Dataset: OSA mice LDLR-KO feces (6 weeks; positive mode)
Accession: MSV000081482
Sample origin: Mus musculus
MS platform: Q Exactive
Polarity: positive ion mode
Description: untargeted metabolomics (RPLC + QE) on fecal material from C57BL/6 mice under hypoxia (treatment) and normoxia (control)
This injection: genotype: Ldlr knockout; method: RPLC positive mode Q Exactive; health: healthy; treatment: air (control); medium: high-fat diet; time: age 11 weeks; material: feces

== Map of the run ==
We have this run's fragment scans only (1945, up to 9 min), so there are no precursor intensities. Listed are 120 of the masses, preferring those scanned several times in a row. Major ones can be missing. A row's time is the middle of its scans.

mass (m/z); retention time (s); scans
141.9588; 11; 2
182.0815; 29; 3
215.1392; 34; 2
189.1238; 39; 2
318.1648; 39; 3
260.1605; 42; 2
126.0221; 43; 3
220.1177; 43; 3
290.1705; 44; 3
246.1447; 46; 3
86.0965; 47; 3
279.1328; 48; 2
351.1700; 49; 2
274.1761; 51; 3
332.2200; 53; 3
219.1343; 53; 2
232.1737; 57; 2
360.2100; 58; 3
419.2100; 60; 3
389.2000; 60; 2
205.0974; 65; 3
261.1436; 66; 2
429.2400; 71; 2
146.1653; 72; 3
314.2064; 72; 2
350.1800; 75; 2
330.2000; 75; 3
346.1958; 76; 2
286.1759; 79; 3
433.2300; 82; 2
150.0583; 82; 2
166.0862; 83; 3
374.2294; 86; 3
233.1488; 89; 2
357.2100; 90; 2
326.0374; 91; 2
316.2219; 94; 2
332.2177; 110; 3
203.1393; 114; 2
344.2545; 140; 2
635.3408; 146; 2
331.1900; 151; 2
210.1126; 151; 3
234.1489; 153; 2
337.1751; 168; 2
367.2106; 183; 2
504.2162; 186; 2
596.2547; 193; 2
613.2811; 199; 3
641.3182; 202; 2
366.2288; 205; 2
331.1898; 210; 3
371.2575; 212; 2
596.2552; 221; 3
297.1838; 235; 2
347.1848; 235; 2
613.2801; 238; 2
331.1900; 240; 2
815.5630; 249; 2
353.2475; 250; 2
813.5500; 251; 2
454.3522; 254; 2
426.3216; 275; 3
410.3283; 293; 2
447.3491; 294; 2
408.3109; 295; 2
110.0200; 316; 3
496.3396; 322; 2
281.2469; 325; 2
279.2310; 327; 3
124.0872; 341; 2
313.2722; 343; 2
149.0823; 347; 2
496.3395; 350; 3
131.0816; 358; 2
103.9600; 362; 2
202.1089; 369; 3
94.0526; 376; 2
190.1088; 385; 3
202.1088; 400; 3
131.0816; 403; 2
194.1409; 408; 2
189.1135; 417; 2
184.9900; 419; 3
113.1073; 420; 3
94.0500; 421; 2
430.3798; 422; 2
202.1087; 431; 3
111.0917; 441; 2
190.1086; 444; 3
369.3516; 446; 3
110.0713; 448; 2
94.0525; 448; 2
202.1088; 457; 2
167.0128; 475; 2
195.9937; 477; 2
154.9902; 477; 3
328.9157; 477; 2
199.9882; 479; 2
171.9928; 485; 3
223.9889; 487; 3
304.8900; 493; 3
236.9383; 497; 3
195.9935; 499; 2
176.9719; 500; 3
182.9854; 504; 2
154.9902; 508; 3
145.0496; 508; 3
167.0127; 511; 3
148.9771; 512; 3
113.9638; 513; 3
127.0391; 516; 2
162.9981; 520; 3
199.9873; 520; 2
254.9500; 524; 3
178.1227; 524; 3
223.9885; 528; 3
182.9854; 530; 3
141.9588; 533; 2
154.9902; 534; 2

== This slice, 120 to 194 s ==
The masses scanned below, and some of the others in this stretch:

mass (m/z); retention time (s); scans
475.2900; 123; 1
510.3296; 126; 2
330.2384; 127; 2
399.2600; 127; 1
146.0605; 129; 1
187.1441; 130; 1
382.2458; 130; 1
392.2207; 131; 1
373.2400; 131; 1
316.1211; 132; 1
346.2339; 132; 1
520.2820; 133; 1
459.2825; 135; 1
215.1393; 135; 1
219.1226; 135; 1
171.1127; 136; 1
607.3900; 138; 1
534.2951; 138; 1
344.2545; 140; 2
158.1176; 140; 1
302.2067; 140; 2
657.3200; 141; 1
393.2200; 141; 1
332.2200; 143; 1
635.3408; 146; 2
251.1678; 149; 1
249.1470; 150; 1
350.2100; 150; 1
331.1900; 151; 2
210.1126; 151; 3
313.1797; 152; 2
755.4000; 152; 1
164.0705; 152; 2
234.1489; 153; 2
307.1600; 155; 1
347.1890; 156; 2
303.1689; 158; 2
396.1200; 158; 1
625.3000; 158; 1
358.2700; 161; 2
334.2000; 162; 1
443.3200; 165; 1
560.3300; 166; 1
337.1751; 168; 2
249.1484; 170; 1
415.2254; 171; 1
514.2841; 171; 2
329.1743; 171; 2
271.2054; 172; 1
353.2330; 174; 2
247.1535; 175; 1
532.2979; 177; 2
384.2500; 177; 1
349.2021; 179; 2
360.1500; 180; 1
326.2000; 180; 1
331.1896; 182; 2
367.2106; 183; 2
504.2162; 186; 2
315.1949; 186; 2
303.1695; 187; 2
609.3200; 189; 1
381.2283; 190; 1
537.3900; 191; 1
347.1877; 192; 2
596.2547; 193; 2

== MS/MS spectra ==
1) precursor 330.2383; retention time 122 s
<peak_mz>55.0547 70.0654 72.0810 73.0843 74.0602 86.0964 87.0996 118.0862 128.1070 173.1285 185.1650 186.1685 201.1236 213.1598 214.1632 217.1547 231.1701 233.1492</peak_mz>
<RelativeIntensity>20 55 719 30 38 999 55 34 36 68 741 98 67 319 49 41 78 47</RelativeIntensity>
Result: C16H32N3O4+; most likely C16H31N3O4 as [M+H]+. No structure assigned.
Annotated peaks:
70.0654: C4H8N+
72.0810: C4H10N+
86.0964: C5H12N+
173.1285: C8H17N2O2+
185.1650: C10H21N2O+
201.1236: C9H17N2O3+
213.1598: C11H21N2O2+
217.1547: C10H21N2O3+
231.1701: C11H23N2O3+ loss of C5H9NO
233.1492: C10H21N2O4+ loss of C6H11N
Ranked candidates for C16H31N3O4 [M+H]+:
Leu-Val-Val, CC(C)CC(N)C(=O)NC(C(=O)NC(C(=O)O)C(C)C)C(C)C 0.11
Ile-Val-Val, CCC(C)C(N)C(=O)NC(C(=O)NC(C(=O)O)C(C)C)C(C)C 0.05
Val-Ile-Val, CCC(C)C(NC(=O)C(N)C(C)C)C(=O)NC(C(=O)O)C(C)C 0.05
Val-Leu-Val, CC(C)CC(NC(=O)C(N)C(C)C)C(=O)NC(C(=O)O)C(C)C 0.03
none of these 0.76

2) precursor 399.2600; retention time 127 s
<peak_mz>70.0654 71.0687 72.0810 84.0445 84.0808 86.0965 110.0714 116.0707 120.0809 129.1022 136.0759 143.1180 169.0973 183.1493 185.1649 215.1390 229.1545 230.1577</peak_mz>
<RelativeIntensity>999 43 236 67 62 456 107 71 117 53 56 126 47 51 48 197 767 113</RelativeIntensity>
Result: [M+H]+ of C19H34N4O5; a weak lead is CCC(C)C(NC(=O)C1CCCN1C(=O)C(NC(=O)C(C)N)C(C)C)C(=O)O or something close to it.
Annotated peaks:
70.0654: C4H8N+
72.0810: C4H10N+
84.0445: C4H6NO+
84.0808: C5H10N+
86.0965: C5H12N+
110.0714: C5H8N3+
116.0707: C5H10NO2+
120.0809: C8H10N+
129.1022: C6H13N2O+
136.0759: C8H10NO+
143.1180: C7H15N2O+
169.0973: C8H13N2O2+
183.1493: C10H19N2O+
185.1649: C10H21N2O+
215.1390: C10H19N2O3+
229.1545: C11H21N2O3+
Ranked candidates for C19H34N4O5 [M+H]+:
CCC(C)C(NC(=O)C1CCCN1C(=O)C(NC(=O)C(C)N)C(C)C)C(=O)O 0.12
CCC(C)C(NC(=O)C1CCCN1C(=O)C(C)NC(=O)C(N)C(C)C)C(=O)O (in silico) 0.04
none of these 0.84

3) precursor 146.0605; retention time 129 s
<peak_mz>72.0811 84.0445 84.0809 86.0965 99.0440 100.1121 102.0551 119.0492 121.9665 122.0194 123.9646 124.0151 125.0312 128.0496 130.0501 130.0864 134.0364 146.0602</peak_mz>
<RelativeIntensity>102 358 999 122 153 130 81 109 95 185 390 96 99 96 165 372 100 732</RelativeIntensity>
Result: Tentative composition C9H8NO+. Some main peaks are unassigned, so the spectrum may be mixed.

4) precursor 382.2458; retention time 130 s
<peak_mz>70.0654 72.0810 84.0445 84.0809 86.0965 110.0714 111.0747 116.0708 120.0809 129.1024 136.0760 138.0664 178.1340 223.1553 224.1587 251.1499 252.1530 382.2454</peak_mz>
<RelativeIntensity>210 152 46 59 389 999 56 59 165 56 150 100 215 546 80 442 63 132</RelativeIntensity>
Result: [M+H]+ of C18H31N5O4; a weak lead is CCC(C)C(NC(=O)C(Cc1cnc[nH]1)NC(=O)C(N)CC(C)C)C(=O)O or something close to it.
Annotated peaks:
70.0654: C4H8N+
72.0810: C4H10N+
84.0445: C4H6NO+
84.0809: C5H10N+
86.0965: C5H12N+
110.0714: C5H8N3+
116.0708: C5H10NO2+
120.0809: C8H10N+
129.1024: C6H13N2O+
136.0760: C8H10NO+
138.0664: C6H8N3O+
178.1340: C10H16N3+
223.1553: C11H19N4O+
251.1499: C12H19N4O2+
382.2454: C18H32N5O4+ (precursor)

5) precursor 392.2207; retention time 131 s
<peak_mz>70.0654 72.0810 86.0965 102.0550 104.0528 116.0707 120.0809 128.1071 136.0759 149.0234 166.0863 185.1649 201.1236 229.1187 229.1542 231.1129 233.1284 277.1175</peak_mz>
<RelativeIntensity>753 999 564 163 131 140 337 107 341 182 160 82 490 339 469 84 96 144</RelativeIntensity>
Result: C20H30N3O5+; most likely C20H29N3O5 as [M+H]+. No structure assigned.
Annotated peaks:
70.0654: C4H8N+
72.0810: C4H10N+
86.0965: C5H12N+
102.0550: C4H8NO2+
116.0707: C5H10NO2+
120.0809: C8H10N+
128.1071: C7H14NO+
136.0759: C8H10NO+
149.0234: C8H5O3+
166.0863: C9H12NO2+
185.1649: C10H21N2O+
201.1236: C9H17N2O3+
229.1187: C10H17N2O4+
229.1542: C11H21N2O3+
231.1129: C13H15N2O2+
233.1284: C13H17N2O2+
277.1175: C14H17N2O4+
Ranked candidates for C20H29N3O5 [M+H]+:
Leu-Pro-Tyr, CC(C)CC(N)C(=O)N1CCCC1C(=O)NC(Cc1ccc(O)cc1)C(=O)O 0.06
Ile-Pro-Tyr, CCC(C)C(N)C(=O)N1CCCC1C(=O)NC(Cc1ccc(O)cc1)C(=O)O 0.03
Leu-Tyr-Pro, CC(C)CC(N)C(=O)NC(Cc1ccc(O)cc1)C(=O)N1CCCC1C(=O)O 0.03
none of these 0.88

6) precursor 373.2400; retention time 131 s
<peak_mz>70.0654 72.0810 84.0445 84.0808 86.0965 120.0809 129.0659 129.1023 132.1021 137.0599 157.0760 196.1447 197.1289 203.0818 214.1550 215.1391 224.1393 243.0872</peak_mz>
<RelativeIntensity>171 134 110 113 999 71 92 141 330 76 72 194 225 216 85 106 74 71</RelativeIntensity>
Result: Low-mass fragments fit 157.0760 C10H9N2+, 120.0809 C8H10N+, 86.0965 C5H12N+, 84.0808 C5H10N+, 84.0445 C4H6NO+, 72.0810 C4H10N+, 70.0654 C4H8N+. Often a marker: 86.0965 (leucine or isoleucine immonium), 70.0654 (proline immonium); isomers are possible.

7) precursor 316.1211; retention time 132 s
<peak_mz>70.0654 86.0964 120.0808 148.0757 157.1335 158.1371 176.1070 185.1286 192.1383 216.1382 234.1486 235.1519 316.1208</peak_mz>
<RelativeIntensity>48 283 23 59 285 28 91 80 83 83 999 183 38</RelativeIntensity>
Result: Tentative composition C14H22NO5S+.
Annotated peaks:
70.0654: C4H8N+
86.0964: C5H12N+
148.0757: C9H10NO+
176.1070: C11H14NO+
192.1383: C12H18NO+
216.1382: C14H18NO+
234.1486: C14H20NO2+ loss of H2O3S
316.1208: C14H22NO5S+ (precursor)

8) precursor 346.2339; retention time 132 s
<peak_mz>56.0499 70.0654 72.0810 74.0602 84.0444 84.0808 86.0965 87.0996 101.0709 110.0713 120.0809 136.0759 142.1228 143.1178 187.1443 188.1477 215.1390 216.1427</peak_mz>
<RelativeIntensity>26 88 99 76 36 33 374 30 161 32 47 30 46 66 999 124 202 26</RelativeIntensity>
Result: C16H32N3O5+; most likely C16H31N3O5 as [M+H]+. No structure assigned.
Annotated peaks:
70.0654: C4H8N+
72.0810: C4H10N+
74.0602: C3H8NO+
86.0965: C5H12N+
101.0709: C4H9N2O+
120.0809: C8H10N+
142.1228: C8H16NO+
143.1178: C7H15N2O+
187.1443: C9H19N2O2+
215.1390: C10H19N2O3+
Ranked candidates for C16H31N3O5 [M+H]+:
Thr-Ile-Ile, CCC(C)C(NC(=O)C(NC(=O)C(N)C(C)O)C(C)CC)C(=O)O 0.13
Thr-Ile-Leu, CCC(C)C(NC(=O)C(N)C(C)O)C(=O)NC(CC(C)C)C(=O)O 0.07
Thr-Leu-Ile, CCC(C)C(NC(=O)C(CC(C)C)NC(=O)C(N)C(C)O)C(=O)O 0.05
none of these 0.75

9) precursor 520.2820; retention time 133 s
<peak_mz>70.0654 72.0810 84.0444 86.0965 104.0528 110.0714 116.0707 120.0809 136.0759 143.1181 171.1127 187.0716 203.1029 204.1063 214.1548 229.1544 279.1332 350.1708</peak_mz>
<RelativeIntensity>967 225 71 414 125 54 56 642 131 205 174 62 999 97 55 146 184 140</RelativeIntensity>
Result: Low-mass fragments fit 120.0809 C8H10N+, 116.0707 C5H10NO2+, 86.0965 C5H12N+, 84.0444 C4H6NO+, 72.0810 C4H10N+, 70.0654 C4H8N+. Often a marker: 120.0809 (phenylalanine immonium), 86.0965 (leucine or isoleucine immonium), 70.0654 (proline immonium); isomers are possible.

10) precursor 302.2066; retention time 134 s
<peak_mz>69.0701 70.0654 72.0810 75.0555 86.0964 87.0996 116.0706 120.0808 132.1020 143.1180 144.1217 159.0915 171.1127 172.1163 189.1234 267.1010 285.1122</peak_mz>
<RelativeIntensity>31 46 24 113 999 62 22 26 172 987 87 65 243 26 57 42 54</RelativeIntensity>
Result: C14H28N3O4+; most likely C14H27N3O4 as [M+H]+. No structure assigned.
Annotated peaks:
70.0654: C4H8N+
75.0555: C2H7N2O+
86.0964: C5H12N+
132.1020: C6H14NO2+
143.1180: C7H15N2O+
159.0915: C10H11N2+
171.1127: C8H15N2O2+
189.1234: C8H17N2O3+
Ranked candidates for C14H27N3O4 [M+H]+:
Gly-Ile-Ile, CCC(C)C(NC(=O)C(NC(=O)CN)C(C)CC)C(=O)O 0.17
Gly-Leu-Ile, CCC(C)C(NC(=O)C(CC(C)C)NC(=O)CN)C(=O)O 0.05
Gly-Ile-Leu, CCC(C)C(NC(=O)CN)C(=O)NC(CC(C)C)C(=O)O 0.04
none of these 0.74

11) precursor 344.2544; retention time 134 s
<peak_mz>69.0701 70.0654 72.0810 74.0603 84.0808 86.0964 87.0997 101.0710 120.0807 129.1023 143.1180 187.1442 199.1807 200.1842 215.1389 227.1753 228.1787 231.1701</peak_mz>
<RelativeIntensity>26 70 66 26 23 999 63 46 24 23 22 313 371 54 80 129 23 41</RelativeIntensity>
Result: C17H34N3O4+; most likely C17H33N3O4 as [M+H]+. No structure assigned.
Annotated peaks:
70.0654: C4H8N+
72.0810: C4H10N+
86.0964: C5H12N+
101.0710: C4H9N2O+
187.1442: C9H19N2O2+
199.1807: C11H23N2O+
215.1389: C10H19N2O3+
227.1753: C12H23N2O2+
231.1701: C11H23N2O3+
Ranked candidates for C17H33N3O4 [M+H]+:
Leu-Leu-Val, CC(C)CC(N)C(=O)NC(CC(C)C)C(=O)NC(C(=O)O)C(C)C 0.05
Ile-Leu-Val, CCC(C)C(N)C(=O)NC(CC(C)C)C(=O)NC(C(=O)O)C(C)C 0.03
Leu-Ile-Val, CCC(C)C(NC(=O)C(N)CC(C)C)C(=O)NC(C(=O)O)C(C)C 0.03
none of these 0.89

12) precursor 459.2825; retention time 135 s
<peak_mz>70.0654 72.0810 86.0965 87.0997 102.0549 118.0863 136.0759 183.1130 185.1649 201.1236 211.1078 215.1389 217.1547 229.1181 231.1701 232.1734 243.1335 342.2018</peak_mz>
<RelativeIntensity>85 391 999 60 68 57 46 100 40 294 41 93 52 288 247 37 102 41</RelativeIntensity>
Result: Tentative composition C21H39N4O7+.
Annotated peaks:
70.0654: C4H8N+
72.0810: C4H10N+
86.0965: C5H12N+
102.0549: C4H8NO2+
118.0863: C5H12NO2+
136.0759: C8H10NO+
183.1130: C9H15N2O2+
185.1649: C10H21N2O+
201.1236: C9H17N2O3+
211.1078: C10H15N2O3+
215.1389: C10H19N2O3+
217.1547: C10H21N2O3+
229.1181: C10H17N2O4+
231.1701: C11H23N2O3+
243.1335: C11H19N2O4+
342.2018: C16H28N3O5+

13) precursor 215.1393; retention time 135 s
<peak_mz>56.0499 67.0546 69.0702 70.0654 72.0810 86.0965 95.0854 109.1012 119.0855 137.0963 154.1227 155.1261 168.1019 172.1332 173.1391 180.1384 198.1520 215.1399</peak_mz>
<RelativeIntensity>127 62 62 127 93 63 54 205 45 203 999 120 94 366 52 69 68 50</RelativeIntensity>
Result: [M+H]+ of C10H18N2O3, probably Dethiobiotin, CC1NC(=O)NC1CCCCCC(=O)O.
Annotated peaks:
56.0499: C3H6N+
67.0546: C5H7+
69.0702: C5H9+
70.0654: C4H8N+
72.0810: C4H10N+
86.0965: C5H12N+
95.0854: C7H11+
109.1012: C8H13+
119.0855: C9H11+
137.0963: C9H13O+ loss of CH6N2O2
154.1227: C9H16NO+ loss of CH3NO2
168.1019: C9H14NO2+ loss of CH5NO
172.1332: C9H18NO2+ loss of HNCO
215.1399: C10H19N2O3+ (precursor)
Ranked candidates for C10H18N2O3 [M+H]+:
Dethiobiotin, CC1NC(=O)NC1CCCCCC(=O)O 0.76
none of these 0.24

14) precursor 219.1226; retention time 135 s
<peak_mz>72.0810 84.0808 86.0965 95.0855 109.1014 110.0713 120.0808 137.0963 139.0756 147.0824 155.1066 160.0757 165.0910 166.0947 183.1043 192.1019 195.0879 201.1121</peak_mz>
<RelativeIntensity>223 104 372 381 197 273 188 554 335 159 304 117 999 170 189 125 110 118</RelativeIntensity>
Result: Mass differences fit H2O to 201.1121, 3 H2O to 165.0910, CH2O2 + H2O to 155.1066. Low-mass fragments fit 120.0808 C8H10N+, 109.1014 C8H13+, 95.0855 C7H11+, 86.0965 C5H12N+, 84.0808 C5H10N+, 72.0810 C4H10N+. Often a marker: 120.0808 (phenylalanine immonium), 86.0965 (leucine or isoleucine immonium); isomers are possible. Formula candidates: C11H15N4O+, score 0.21.

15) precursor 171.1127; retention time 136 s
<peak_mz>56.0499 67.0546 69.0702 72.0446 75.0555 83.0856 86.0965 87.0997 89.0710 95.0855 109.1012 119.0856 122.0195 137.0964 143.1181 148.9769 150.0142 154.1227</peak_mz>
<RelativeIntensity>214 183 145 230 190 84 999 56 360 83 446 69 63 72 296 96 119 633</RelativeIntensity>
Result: C8H15N2O2+; most likely C8H14N2O2 as [M+H]+. No structure assigned.
Annotated peaks:
56.0499: C3H6N+
67.0546: C5H7+
69.0702: C5H9+
72.0446: C3H6NO+ loss of C5H9NO
75.0555: C2H7N2O+ loss of C6H8O
83.0856: C6H11+ loss of C2H4N2O2
86.0965: C5H12N+ loss of C3H3NO2
89.0710: C3H9N2O+ loss of C5H6O
95.0855: C7H11+ loss of CH4N2O2
143.1181: C7H15N2O+ loss of CO
Ranked candidates:
3-(2-methylpropyl)piperazine-2,5-dione, CC(C)CC1NC(=O)CNC1=O as [M+H]+ 0.06
Gly-Leu, CC(C)CC(NC(=O)CN)C(=O)O as [M+H-H2O]+ 0.04
CCC(C)C1NC(=O)CNC1=O as [M+H]+ 0.04
none of these 0.86

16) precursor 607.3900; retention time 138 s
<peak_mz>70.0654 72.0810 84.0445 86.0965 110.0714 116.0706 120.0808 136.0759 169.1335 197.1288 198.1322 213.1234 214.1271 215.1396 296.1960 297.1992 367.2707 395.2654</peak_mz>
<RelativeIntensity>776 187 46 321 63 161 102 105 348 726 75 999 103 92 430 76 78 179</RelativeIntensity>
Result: Low-mass fragments fit 120.0808 C8H10N+, 116.0706 C5H10NO2+, 86.0965 C5H12N+, 72.0810 C4H10N+, 70.0654 C4H8N+. Often a marker: 86.0965 (leucine or isoleucine immonium), 70.0654 (proline immonium); isomers are possible.

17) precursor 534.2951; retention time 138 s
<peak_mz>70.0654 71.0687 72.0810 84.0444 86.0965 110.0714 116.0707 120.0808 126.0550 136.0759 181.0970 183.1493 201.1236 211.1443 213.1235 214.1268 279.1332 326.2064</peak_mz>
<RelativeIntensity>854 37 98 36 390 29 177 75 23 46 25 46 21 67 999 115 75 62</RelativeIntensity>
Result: Low-mass fragments fit 120.0808 C8H10N+, 116.0707 C5H10NO2+, 86.0965 C5H12N+, 72.0810 C4H10N+, 70.0654 C4H8N+. Often a marker: 86.0965 (leucine or isoleucine immonium), 70.0654 (proline immonium); isomers are possible.

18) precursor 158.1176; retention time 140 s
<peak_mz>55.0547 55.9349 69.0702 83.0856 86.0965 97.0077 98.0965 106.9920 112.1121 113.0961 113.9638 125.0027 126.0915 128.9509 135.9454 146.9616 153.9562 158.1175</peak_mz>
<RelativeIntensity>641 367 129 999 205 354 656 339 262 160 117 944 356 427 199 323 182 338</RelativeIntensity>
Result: C8H16NO2+; most likely C8H15NO2 as [M+H]+. No structure assigned.

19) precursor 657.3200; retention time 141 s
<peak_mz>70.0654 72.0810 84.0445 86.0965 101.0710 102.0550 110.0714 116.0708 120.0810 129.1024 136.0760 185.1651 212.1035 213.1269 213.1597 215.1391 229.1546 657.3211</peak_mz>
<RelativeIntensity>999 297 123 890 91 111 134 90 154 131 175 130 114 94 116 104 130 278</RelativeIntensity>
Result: C30H46N6NaO9+; most likely C30H46N6O9 as [M+Na]+. No structure assigned. Another ion of the same compound would help confirm this.
Annotated peaks:
70.0654: C4H8N+
72.0810: C4H10N+
84.0445: C4H6NO+
86.0965: C5H12N+
101.0710: C4H9N2O+
102.0550: C4H8NO2+
110.0714: C5H8N3+
116.0708: C5H10NO2+
120.0810: C8H10N+
129.1024: C6H13N2O+
136.0760: C8H10NO+
185.1651: C10H21N2O+
213.1269: C15H17O+
213.1597: C11H21N2O2+
657.3211: C30H46N6NaO9+ (precursor)

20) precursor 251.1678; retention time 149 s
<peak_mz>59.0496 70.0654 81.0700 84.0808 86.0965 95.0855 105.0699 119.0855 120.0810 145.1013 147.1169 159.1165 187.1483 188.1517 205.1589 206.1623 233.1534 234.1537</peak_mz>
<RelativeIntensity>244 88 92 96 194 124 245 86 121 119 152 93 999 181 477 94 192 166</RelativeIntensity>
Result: Low-mass fragments fit 59.0496 C3H7O+.

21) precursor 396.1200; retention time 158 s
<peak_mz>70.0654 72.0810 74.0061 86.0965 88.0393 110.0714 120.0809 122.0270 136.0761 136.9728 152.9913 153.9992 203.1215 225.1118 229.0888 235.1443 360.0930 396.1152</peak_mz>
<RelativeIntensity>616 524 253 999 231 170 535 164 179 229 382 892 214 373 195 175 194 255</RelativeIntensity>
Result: Low-mass fragments fit 120.0809 C8H10N+, 88.0393 C3H6NO2+, 86.0965 C5H12N+, 72.0810 C4H10N+, 70.0654 C4H8N+. Often a marker: 120.0809 (phenylalanine immonium), 86.0965 (leucine or isoleucine immonium), 70.0654 (proline immonium); isomers are possible.

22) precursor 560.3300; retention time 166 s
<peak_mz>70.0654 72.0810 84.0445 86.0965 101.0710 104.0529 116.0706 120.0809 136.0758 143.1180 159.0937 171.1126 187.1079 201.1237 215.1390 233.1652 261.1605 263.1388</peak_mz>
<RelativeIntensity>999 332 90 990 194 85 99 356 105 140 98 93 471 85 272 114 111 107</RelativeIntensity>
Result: Low-mass fragments fit 120.0809 C8H10N+, 116.0706 C5H10NO2+, 101.0710 C4H9N2O+, 86.0965 C5H12N+, 84.0445 C4H6NO+, 72.0810 C4H10N+, 70.0654 C4H8N+. Often a marker: 120.0809 (phenylalanine immonium), 86.0965 (leucine or isoleucine immonium), 70.0654 (proline immonium); isomers are possible. Formula candidates: C28H47N3NaO7+, score 0.09; C25H46N5O9+, score 0.09.

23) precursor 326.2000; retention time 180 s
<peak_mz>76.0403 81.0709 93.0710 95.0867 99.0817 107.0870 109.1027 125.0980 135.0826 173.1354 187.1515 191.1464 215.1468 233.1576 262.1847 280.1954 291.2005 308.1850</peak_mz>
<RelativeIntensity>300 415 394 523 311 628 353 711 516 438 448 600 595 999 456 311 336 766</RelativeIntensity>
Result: Mass differences fit CH2O2 to 280.1954, CH2O2 + H2O to 262.1847. Low-mass fragments fit 99.0817 C6H11O+, 95.0867 C7H11+, 93.0710 C7H9+, 81.0709 C6H9+, 76.0403 C2H6NO2+.

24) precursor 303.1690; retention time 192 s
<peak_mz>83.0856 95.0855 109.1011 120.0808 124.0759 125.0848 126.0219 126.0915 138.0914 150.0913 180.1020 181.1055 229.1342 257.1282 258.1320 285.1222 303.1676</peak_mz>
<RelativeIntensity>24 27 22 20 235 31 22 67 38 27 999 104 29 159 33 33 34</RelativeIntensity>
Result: Tentative composition C17H23N2O3+.
Annotated peaks:
124.0759: C7H10NO+
126.0915: C7H12NO+
180.1020: C10H14NO2+
257.1282: C15H17N2O2+ loss of C2H6O
303.1676: C17H23N2O3+ (precursor)

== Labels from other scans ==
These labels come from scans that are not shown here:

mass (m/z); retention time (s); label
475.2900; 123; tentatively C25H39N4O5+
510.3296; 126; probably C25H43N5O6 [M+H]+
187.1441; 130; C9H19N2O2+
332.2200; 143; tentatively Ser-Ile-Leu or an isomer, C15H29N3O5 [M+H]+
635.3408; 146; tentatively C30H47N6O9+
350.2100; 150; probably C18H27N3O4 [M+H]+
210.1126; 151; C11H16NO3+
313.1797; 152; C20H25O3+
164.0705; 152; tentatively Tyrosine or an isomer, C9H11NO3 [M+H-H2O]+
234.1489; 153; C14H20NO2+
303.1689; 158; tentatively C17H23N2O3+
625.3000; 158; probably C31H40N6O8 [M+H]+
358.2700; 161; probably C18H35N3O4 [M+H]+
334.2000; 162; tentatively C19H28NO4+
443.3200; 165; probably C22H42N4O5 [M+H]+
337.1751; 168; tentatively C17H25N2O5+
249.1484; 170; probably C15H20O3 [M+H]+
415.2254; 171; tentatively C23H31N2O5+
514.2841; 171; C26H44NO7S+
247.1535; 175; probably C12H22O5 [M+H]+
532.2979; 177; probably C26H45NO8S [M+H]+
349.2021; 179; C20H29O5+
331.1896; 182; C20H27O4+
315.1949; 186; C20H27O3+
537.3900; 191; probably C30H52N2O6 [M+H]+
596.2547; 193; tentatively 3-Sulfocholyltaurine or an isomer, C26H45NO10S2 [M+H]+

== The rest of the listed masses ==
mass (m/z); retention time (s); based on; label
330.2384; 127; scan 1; probably C16H31N3O4 [M+H]+
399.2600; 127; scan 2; tentatively CCC(C)C(NC(=O)C1CCCN1C(=O)C(NC(=O)C(C)N)C(C)C)C(=O)O or an isomer, C19H34N4O5 [M+H]+
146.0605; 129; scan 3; tentatively C9H8NO+ (the spectrum may be mixed)
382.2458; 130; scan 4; tentatively CCC(C)C(NC(=O)C(Cc1cnc[nH]1)NC(=O)C(N)CC(C)C)C(=O)O or an isomer, C18H31N5O4 [M+H]+
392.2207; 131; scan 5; probably C20H29N3O5 [M+H]+
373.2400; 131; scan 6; unlabelled
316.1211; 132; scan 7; tentatively C14H22NO5S+
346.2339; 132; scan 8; probably C16H31N3O5 [M+H]+
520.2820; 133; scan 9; unlabelled
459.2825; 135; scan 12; tentatively C21H39N4O7+
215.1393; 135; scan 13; likely Dethiobiotin, C10H18N2O3 [M+H]+
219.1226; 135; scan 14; unlabelled
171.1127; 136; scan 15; probably C8H14N2O2 [M+H]+
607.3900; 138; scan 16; unlabelled
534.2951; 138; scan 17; unlabelled
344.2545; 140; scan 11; probably C17H33N3O4 [M+H]+
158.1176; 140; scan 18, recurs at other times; probably C8H15NO2 [M+H]+ (perhaps background, or a peak's tail)
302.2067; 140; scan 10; probably C14H27N3O4 [M+H]+
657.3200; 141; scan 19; probably C30H46N6O9 [M+Na]+
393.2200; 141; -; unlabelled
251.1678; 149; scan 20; unlabelled
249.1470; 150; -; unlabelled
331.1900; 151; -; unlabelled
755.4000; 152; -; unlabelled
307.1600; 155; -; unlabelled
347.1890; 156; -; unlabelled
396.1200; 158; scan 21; unlabelled
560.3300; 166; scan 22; unlabelled
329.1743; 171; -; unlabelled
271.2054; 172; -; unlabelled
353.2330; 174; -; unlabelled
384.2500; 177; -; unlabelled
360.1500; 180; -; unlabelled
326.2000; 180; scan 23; unlabelled
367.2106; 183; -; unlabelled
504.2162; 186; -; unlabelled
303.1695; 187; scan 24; tentatively C17H23N2O3+
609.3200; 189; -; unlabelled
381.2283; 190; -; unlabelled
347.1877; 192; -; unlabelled